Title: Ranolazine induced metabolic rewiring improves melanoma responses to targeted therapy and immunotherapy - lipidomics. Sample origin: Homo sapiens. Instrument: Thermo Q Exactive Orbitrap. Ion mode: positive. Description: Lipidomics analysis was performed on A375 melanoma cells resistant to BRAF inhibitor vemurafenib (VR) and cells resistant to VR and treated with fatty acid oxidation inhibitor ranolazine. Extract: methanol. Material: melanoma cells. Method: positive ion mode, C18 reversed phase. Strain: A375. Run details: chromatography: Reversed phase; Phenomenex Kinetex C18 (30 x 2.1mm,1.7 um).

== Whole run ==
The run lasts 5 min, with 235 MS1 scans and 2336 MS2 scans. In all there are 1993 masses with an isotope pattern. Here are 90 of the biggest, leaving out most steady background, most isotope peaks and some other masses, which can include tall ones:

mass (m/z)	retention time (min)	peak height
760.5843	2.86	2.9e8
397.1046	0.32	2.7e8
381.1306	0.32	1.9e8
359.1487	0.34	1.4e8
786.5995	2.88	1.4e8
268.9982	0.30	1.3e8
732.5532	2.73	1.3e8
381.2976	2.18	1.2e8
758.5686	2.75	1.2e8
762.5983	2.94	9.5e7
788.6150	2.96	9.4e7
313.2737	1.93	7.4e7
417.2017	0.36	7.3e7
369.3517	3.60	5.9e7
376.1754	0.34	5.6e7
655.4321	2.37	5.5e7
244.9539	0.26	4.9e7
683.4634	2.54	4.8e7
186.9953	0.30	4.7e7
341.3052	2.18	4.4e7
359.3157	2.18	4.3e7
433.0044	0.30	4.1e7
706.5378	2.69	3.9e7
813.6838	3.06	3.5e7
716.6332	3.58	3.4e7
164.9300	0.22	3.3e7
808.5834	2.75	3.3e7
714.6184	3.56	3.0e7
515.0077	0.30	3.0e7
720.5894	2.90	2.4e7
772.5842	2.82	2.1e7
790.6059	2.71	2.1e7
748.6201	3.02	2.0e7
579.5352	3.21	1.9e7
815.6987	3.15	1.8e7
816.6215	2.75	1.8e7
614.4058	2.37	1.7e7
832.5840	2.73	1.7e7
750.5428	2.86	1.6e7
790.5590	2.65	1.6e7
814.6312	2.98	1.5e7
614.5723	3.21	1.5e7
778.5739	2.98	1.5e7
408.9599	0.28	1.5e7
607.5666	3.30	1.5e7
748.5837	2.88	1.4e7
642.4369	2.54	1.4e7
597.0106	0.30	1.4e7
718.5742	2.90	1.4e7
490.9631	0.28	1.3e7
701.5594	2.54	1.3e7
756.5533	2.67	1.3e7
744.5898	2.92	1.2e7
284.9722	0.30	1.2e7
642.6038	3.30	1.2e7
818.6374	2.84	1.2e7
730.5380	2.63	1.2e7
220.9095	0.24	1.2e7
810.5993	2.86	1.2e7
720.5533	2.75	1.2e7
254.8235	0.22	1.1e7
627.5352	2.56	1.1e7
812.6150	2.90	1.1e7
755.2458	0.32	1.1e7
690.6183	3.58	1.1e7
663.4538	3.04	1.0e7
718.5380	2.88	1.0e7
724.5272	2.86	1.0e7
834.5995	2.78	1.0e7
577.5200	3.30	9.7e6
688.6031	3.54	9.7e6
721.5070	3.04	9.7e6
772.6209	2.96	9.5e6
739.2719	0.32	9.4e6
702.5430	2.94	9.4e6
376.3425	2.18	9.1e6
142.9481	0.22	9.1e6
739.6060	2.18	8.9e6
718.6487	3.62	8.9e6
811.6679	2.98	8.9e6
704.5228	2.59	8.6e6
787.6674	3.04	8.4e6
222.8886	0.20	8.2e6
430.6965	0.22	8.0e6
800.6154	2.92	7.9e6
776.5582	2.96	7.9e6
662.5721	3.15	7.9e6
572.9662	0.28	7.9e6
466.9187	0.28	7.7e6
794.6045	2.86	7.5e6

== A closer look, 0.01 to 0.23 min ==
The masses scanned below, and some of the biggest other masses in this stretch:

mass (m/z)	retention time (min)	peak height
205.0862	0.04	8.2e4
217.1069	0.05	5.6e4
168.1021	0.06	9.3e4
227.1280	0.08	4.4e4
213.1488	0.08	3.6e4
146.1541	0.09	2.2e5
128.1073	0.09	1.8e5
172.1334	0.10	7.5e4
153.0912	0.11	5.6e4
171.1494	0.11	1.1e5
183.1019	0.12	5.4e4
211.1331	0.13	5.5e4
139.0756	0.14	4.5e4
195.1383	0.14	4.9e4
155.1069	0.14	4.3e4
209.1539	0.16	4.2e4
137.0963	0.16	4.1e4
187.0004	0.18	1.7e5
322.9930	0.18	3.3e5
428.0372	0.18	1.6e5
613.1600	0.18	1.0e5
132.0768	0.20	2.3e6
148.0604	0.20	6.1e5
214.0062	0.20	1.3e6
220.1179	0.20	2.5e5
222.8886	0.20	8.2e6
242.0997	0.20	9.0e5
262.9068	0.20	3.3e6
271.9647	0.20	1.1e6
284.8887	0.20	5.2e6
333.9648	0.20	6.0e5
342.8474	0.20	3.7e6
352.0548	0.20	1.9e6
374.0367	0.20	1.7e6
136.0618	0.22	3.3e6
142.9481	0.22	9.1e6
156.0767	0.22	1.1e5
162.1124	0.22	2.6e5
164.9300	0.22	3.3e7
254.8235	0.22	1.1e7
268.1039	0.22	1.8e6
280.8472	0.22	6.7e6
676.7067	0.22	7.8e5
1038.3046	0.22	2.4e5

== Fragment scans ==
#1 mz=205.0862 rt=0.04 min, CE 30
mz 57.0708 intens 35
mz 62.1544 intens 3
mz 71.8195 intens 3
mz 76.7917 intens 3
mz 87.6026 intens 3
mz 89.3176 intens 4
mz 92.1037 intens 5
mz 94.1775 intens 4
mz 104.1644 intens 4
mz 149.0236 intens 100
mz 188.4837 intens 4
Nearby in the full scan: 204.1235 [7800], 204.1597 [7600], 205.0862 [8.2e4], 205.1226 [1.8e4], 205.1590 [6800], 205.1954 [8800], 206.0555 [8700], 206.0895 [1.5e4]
Composition C12H13O3+; not identified further. Confidence 1.00.
Fragment ions:
- m/z 57.0708 C4H9+
- m/z 149.0236 C8H5O3+

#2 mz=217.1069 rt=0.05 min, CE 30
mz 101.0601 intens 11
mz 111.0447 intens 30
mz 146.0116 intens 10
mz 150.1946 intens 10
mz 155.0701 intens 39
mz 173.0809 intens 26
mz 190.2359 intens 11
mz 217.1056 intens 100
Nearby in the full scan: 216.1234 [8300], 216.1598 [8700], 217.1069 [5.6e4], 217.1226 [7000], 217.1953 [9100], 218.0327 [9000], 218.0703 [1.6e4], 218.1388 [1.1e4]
Low-mass fragments fit 111.0447 C6H7O2+, 101.0601 C5H9O2+. No confident formula. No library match.

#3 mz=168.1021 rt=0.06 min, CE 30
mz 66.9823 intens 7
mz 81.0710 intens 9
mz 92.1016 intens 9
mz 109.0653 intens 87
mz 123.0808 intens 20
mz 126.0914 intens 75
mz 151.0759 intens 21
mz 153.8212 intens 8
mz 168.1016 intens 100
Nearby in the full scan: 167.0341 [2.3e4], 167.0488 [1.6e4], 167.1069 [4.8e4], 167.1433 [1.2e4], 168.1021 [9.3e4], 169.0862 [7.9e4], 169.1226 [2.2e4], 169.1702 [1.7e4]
Likely formula C9H13NO2 ([M+H]+, ion C9H14NO2+). Confidence 0.75.
Ranked candidates:
- Azaspirodecanedione, O=C1CC2(CCCC2)CC(=O)N1 as [M+H]+ (0.48)
- p-Tolyl acetate, CC(=O)Oc1ccc(C)cc1 as [M+NH4]+ (0.12)
- o-Tolyl acetate, CC(=O)Oc1ccccc1C as [M+NH4]+ (0.04)
- none of these (0.36)
Fragment ions:
- m/z 81.0710 C6H9+
- m/z 109.0653 C7H9O+
- m/z 123.0808 C8H11O+
- m/z 126.0914 C7H12NO+
- m/z 151.0759 C9H11O2+
- m/z 168.1016 C9H14NO2+ precursor

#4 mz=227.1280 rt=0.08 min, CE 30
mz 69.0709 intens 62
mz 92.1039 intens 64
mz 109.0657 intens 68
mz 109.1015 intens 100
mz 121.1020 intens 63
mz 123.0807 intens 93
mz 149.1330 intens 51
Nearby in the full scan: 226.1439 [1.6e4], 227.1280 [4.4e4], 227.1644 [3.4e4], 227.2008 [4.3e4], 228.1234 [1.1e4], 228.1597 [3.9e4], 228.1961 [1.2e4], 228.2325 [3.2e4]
Likely formula C12H18O4 ([M+H]+, ion C12H19O4+). Confidence 0.83. The spectrum may be mixed.
Fragment ions:
- m/z 69.0709 C5H9+
- m/z 109.0657 C7H9O+
- m/z 109.1015 C8H13+
- m/z 121.1020 C9H13+
- m/z 123.0807 C8H11O+
- m/z 149.1330 C11H17+

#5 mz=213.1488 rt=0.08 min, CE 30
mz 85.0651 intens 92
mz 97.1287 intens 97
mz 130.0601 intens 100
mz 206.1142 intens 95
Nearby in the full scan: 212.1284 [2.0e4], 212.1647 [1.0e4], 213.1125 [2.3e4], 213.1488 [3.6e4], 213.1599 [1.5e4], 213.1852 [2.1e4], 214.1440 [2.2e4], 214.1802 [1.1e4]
Best ion formula, uncertain: C12H21O3+. A better scan would help confirm this. Some main peaks are unassigned, so the spectrum may be mixed. The spectrum may be mixed.

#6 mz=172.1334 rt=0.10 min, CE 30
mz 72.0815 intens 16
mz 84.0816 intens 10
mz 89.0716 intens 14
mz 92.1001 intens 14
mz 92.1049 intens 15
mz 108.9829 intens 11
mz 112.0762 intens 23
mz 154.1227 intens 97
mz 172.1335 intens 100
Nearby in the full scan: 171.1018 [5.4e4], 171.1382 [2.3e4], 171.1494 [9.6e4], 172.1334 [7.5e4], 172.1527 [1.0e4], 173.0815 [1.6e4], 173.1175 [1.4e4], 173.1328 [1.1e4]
Composition C9H18NO2+; not identified further. Confidence 0.99.
Fragment ions:
- m/z 72.0815 C4H10N+
- m/z 84.0816 C5H10N+
- m/z 112.0762 C6H10NO+
- m/z 154.1227 C9H16NO+
- m/z 172.1335 C9H18NO2+ precursor

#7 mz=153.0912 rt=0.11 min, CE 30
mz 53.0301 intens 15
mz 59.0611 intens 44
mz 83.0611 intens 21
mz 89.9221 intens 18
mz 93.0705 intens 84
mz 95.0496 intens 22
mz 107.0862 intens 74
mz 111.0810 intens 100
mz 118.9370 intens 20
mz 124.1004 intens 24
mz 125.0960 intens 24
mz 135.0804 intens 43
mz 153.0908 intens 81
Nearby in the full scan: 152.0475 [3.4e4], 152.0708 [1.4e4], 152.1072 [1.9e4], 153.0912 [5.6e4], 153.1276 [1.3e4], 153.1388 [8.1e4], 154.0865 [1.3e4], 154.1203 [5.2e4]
Composition C9H13O2+; not identified further. A better scan would help confirm this. Confidence 0.98. The spectrum may be mixed.
Fragment ions:
- m/z 93.0705 C7H9+
- m/z 95.0496 C6H7O+
- m/z 107.0862 C8H11+
- m/z 111.0810 C7H11O+
- m/z 125.0960 C8H13O+
- m/z 135.0804 C9H11O+
- m/z 153.0908 C9H13O2+ precursor

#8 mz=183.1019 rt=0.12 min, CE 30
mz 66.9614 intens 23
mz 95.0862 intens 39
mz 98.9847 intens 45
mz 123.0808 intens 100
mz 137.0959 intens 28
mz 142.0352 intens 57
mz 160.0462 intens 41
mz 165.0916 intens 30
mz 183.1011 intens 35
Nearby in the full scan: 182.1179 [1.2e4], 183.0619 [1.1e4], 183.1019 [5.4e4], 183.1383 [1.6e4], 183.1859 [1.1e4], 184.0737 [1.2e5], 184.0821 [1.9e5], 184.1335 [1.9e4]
Composition C10H15O3+; not identified further. Confidence 0.99.
Fragment ions:
- m/z 95.0862 C7H11+
- m/z 123.0808 C8H11O+
- m/z 137.0959 C9H13O+
- m/z 165.0916 C10H13O2+
- m/z 183.1011 C10H15O3+ precursor

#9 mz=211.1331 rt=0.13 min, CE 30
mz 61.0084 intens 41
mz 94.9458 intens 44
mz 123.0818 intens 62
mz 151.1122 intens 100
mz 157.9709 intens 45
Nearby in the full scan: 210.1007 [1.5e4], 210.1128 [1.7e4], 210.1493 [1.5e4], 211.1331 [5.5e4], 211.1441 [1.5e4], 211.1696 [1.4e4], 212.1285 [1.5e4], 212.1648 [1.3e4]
Composition C12H19O3+; not identified further. Confidence 0.95.
Ranked candidates for C12H18O3 [M+H]+:
- CC(=O)OCC1C(=O)C(C)=C(C)C1(C)C (0.14)
- 3-[(4R)-4-methyl-6-oxocyclohexen-1-yl]propyl acetate, CC(=O)OCCCC1=CCC(C)CC1=O (0.07)
- CC(=O)OC1CC(=C(C)C)C(=O)CC1C (0.04)
- none of these (0.75)
Fragment ions:
- m/z 123.0818 C8H11O+
- m/z 151.1122 C10H15O+

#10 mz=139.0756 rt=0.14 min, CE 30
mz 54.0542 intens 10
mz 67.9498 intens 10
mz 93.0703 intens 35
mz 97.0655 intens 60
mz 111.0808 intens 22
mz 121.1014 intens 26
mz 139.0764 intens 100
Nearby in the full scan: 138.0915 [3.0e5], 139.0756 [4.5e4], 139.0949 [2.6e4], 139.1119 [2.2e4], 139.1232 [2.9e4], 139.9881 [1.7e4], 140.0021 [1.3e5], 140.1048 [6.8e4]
Composition C8H11O2+; not identified further. Confidence 1.00.
Ranked candidates for C8H10O2 [M+H]+:
- 2-Acetyl-3,5-dimethylfuran, CC(=O)c1oc(C)cc1C (0.04)
- 3-Acetyl-2,5-dimethylfuran, CC(=O)c1cc(C)oc1C (0.04)
- 1-(4,5-dimethylfuran-2-yl)ethanone, CC(=O)c1cc(C)c(C)o1 (0.04)
- [(E)-hex-2-en-4-ynyl] acetate, CC#CC=CCOC(C)=O (0.03)
- none of these (0.85)
Fragment ions:
- m/z 93.0703 C7H9+
- m/z 97.0655 C6H9O+
- m/z 111.0808 C7H11O+
- m/z 139.0764 C8H11O2+ precursor

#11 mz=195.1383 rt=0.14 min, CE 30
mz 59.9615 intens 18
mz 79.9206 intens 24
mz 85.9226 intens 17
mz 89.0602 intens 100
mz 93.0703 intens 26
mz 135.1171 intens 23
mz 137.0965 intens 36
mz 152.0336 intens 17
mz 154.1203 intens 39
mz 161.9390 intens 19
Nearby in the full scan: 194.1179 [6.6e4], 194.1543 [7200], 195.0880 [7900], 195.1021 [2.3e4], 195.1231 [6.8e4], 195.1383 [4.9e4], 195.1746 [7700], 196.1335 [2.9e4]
Composition C12H19O2+; not identified further. Confidence 0.99.
Fragment ions:
- m/z 93.0703 C7H9+
- m/z 135.1171 C10H15+
- m/z 137.0965 C9H13O+

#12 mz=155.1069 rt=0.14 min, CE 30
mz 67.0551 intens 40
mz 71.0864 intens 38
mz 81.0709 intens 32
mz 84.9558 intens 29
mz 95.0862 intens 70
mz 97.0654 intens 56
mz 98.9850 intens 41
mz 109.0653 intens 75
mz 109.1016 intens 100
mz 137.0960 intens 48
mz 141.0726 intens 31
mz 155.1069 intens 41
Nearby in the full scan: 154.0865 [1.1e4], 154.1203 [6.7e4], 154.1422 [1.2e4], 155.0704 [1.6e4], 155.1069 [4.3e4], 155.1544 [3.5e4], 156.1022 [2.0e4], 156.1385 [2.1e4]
Likely formula C9H14O2 ([M+H]+, ion C9H15O2+). Confidence 0.92.
Fragment ions:
- m/z 67.0551 C5H7+
- m/z 71.0864 C5H11+
- m/z 81.0709 C6H9+
- m/z 95.0862 C7H11+
- m/z 97.0654 C6H9O+
- m/z 109.0653 C7H9O+
- m/z 109.1016 C8H13+
- m/z 137.0960 C9H13O+
- m/z 155.1069 C9H15O2+ precursor

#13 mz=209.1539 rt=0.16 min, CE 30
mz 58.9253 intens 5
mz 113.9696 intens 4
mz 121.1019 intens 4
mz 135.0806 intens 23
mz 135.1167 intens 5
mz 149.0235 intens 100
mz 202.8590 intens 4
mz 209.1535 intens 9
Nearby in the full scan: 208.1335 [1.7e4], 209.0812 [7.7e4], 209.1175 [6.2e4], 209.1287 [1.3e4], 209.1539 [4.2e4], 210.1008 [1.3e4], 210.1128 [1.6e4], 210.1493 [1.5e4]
Best ion formula, uncertain: C13H21O2+. The call may need more than this one scan. Some main peaks are unassigned, so the spectrum may be mixed. The spectrum may be mixed.

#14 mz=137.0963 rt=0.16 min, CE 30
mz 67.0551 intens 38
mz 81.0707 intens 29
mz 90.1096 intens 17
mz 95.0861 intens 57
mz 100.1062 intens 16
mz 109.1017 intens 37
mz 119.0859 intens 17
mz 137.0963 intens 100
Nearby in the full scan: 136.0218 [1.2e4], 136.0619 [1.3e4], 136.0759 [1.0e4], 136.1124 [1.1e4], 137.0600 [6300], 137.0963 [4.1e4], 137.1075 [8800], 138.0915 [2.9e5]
Composition C9H13O+; not identified further. Confidence 1.00.
Fragment ions:
- m/z 67.0551 C5H7+
- m/z 81.0707 C6H9+
- m/z 95.0861 C7H11+
- m/z 109.1017 C8H13+
- m/z 119.0859 C9H11+
- m/z 137.0963 C9H13O+ precursor

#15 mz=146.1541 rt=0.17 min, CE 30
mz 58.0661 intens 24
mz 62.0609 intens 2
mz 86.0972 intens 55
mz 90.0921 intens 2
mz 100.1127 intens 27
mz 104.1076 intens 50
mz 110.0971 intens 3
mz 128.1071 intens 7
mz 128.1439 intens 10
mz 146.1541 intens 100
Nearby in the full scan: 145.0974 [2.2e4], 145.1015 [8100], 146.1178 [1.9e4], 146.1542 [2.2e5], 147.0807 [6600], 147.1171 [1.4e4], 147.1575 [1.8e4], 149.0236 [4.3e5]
Likely formula C8H19NO ([M+H]+, ion C8H20NO+). Confidence 0.90. Class: Organonitrogen compounds.
Ranked candidates for C8H19NO [M+H]+:
- N-ethyl-N-propylpropan-1-amine oxide, CCC[N+]([O-])(CC)CCC (0.31)
- CCCC[N+](C)([O-])CCC (in silico) (0.06)
- none of these (0.63)
Fragment ions:
- m/z 58.0661 C3H8N+
- m/z 62.0609 C2H8NO+
- m/z 86.0972 C5H12N+
- m/z 100.1127 C6H14N+
- m/z 104.1076 C5H14NO+
- m/z 128.1439 C8H18N+
- m/z 146.1541 C8H20NO+ precursor

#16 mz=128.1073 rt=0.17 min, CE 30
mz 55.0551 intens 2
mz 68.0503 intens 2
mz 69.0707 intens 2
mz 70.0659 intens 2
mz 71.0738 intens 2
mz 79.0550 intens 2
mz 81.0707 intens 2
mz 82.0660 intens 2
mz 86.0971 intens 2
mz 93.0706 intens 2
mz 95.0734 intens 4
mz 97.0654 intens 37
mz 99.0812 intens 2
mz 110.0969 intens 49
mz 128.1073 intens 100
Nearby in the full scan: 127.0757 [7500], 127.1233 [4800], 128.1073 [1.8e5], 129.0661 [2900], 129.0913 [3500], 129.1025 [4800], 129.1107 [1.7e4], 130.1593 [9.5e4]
Likely formula C7H13NO ([M+H]+, ion C7H14NO+). Confidence 0.91.
Ranked candidates for C7H13NO [M+H]+:
- 5-methyliminohexan-2-one, CN=C(C)CCC(C)=O (0.21)
- none of these (0.79)
Fragment ions:
- m/z 68.0503 C4H6N+
- m/z 69.0707 C5H9+
- m/z 70.0659 C4H8N+
- m/z 79.0550 C6H7+
- m/z 86.0971 C5H12N+
- m/z 97.0654 C6H9O+
- m/z 110.0969 C7H12N+
- m/z 128.1073 C7H14NO+ precursor

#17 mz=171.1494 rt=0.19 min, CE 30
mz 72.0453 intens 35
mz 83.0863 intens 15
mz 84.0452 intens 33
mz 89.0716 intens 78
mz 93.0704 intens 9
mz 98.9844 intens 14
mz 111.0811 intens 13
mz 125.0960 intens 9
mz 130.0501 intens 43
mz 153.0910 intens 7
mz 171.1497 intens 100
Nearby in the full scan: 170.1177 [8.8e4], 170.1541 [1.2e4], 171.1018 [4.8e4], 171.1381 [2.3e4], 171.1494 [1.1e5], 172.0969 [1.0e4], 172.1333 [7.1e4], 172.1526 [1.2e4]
Likely formula C9H18N2O ([M+H]+, ion C9H19N2O+). Confidence 0.90.
Ranked candidates for C9H18N2O [M+H]+:
- 3-Cyclohexyl-1,1-dimethylurea, CN(C)C(=O)NC1CCCCC1 (0.14)
- none of these (0.86)
Fragment ions:
- m/z 72.0453 C3H6NO+
- m/z 83.0863 C6H11+
- m/z 84.0452 C4H6NO+
- m/z 89.0716 C3H9N2O+
- m/z 93.0704 C7H9+
- m/z 111.0811 C7H11O+
- m/z 125.0960 C8H13O+
- m/z 171.1497 C9H19N2O+ precursor

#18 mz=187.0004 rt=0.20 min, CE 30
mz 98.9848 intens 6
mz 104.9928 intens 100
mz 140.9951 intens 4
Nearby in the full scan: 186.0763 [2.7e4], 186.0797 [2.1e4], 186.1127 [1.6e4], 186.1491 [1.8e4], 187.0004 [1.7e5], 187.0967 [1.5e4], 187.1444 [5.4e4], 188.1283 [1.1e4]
Composition C3H8O7P+; not identified further. Some main peaks are unassigned, so the spectrum may be mixed.

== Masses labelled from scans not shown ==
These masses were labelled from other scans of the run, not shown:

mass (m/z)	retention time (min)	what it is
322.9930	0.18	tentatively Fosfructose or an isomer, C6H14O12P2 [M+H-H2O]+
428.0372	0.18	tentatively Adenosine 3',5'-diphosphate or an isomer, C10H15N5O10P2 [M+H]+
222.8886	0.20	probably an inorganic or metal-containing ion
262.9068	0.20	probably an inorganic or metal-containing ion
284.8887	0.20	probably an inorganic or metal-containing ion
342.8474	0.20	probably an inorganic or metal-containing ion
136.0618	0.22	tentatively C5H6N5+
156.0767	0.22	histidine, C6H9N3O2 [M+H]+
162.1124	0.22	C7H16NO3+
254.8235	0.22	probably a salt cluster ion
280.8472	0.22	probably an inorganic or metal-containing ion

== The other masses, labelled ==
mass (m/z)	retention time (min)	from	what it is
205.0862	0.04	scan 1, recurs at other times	C12H13O3+ (perhaps background, or a peak's tail)
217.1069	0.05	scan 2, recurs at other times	not assigned (perhaps background, or a peak's tail)
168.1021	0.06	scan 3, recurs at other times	probably C9H13NO2 [M+H]+ (perhaps background, or a peak's tail)
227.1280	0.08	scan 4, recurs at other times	probably C12H18O4 [M+H]+ (the spectrum may be mixed) (perhaps background, or a peak's tail)
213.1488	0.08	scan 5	tentatively C12H21O3+ (the spectrum may be mixed)
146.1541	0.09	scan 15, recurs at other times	probably C8H19NO [M+H]+ (perhaps background, or a peak's tail)
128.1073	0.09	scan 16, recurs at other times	probably C7H13NO [M+H]+ (perhaps background, or a peak's tail)
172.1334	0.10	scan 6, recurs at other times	C9H18NO2+ (perhaps background, or a peak's tail)
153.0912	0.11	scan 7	probably C9H13O2+ (the spectrum may be mixed)
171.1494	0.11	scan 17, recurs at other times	probably C9H18N2O [M+H]+ (perhaps background, or a peak's tail)
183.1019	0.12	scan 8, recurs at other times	C10H15O3+ (perhaps background, or a peak's tail)
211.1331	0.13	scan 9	C12H19O3+
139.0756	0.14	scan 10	C8H11O2+
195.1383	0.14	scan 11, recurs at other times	C12H19O2+ (perhaps background, or a peak's tail)
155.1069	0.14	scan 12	probably C9H14O2 [M+H]+
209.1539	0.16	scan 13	tentatively C13H21O2+ (the spectrum may be mixed)
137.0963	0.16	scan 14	C9H13O+
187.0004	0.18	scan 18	probably C3H8O7P+ (the spectrum may be mixed)
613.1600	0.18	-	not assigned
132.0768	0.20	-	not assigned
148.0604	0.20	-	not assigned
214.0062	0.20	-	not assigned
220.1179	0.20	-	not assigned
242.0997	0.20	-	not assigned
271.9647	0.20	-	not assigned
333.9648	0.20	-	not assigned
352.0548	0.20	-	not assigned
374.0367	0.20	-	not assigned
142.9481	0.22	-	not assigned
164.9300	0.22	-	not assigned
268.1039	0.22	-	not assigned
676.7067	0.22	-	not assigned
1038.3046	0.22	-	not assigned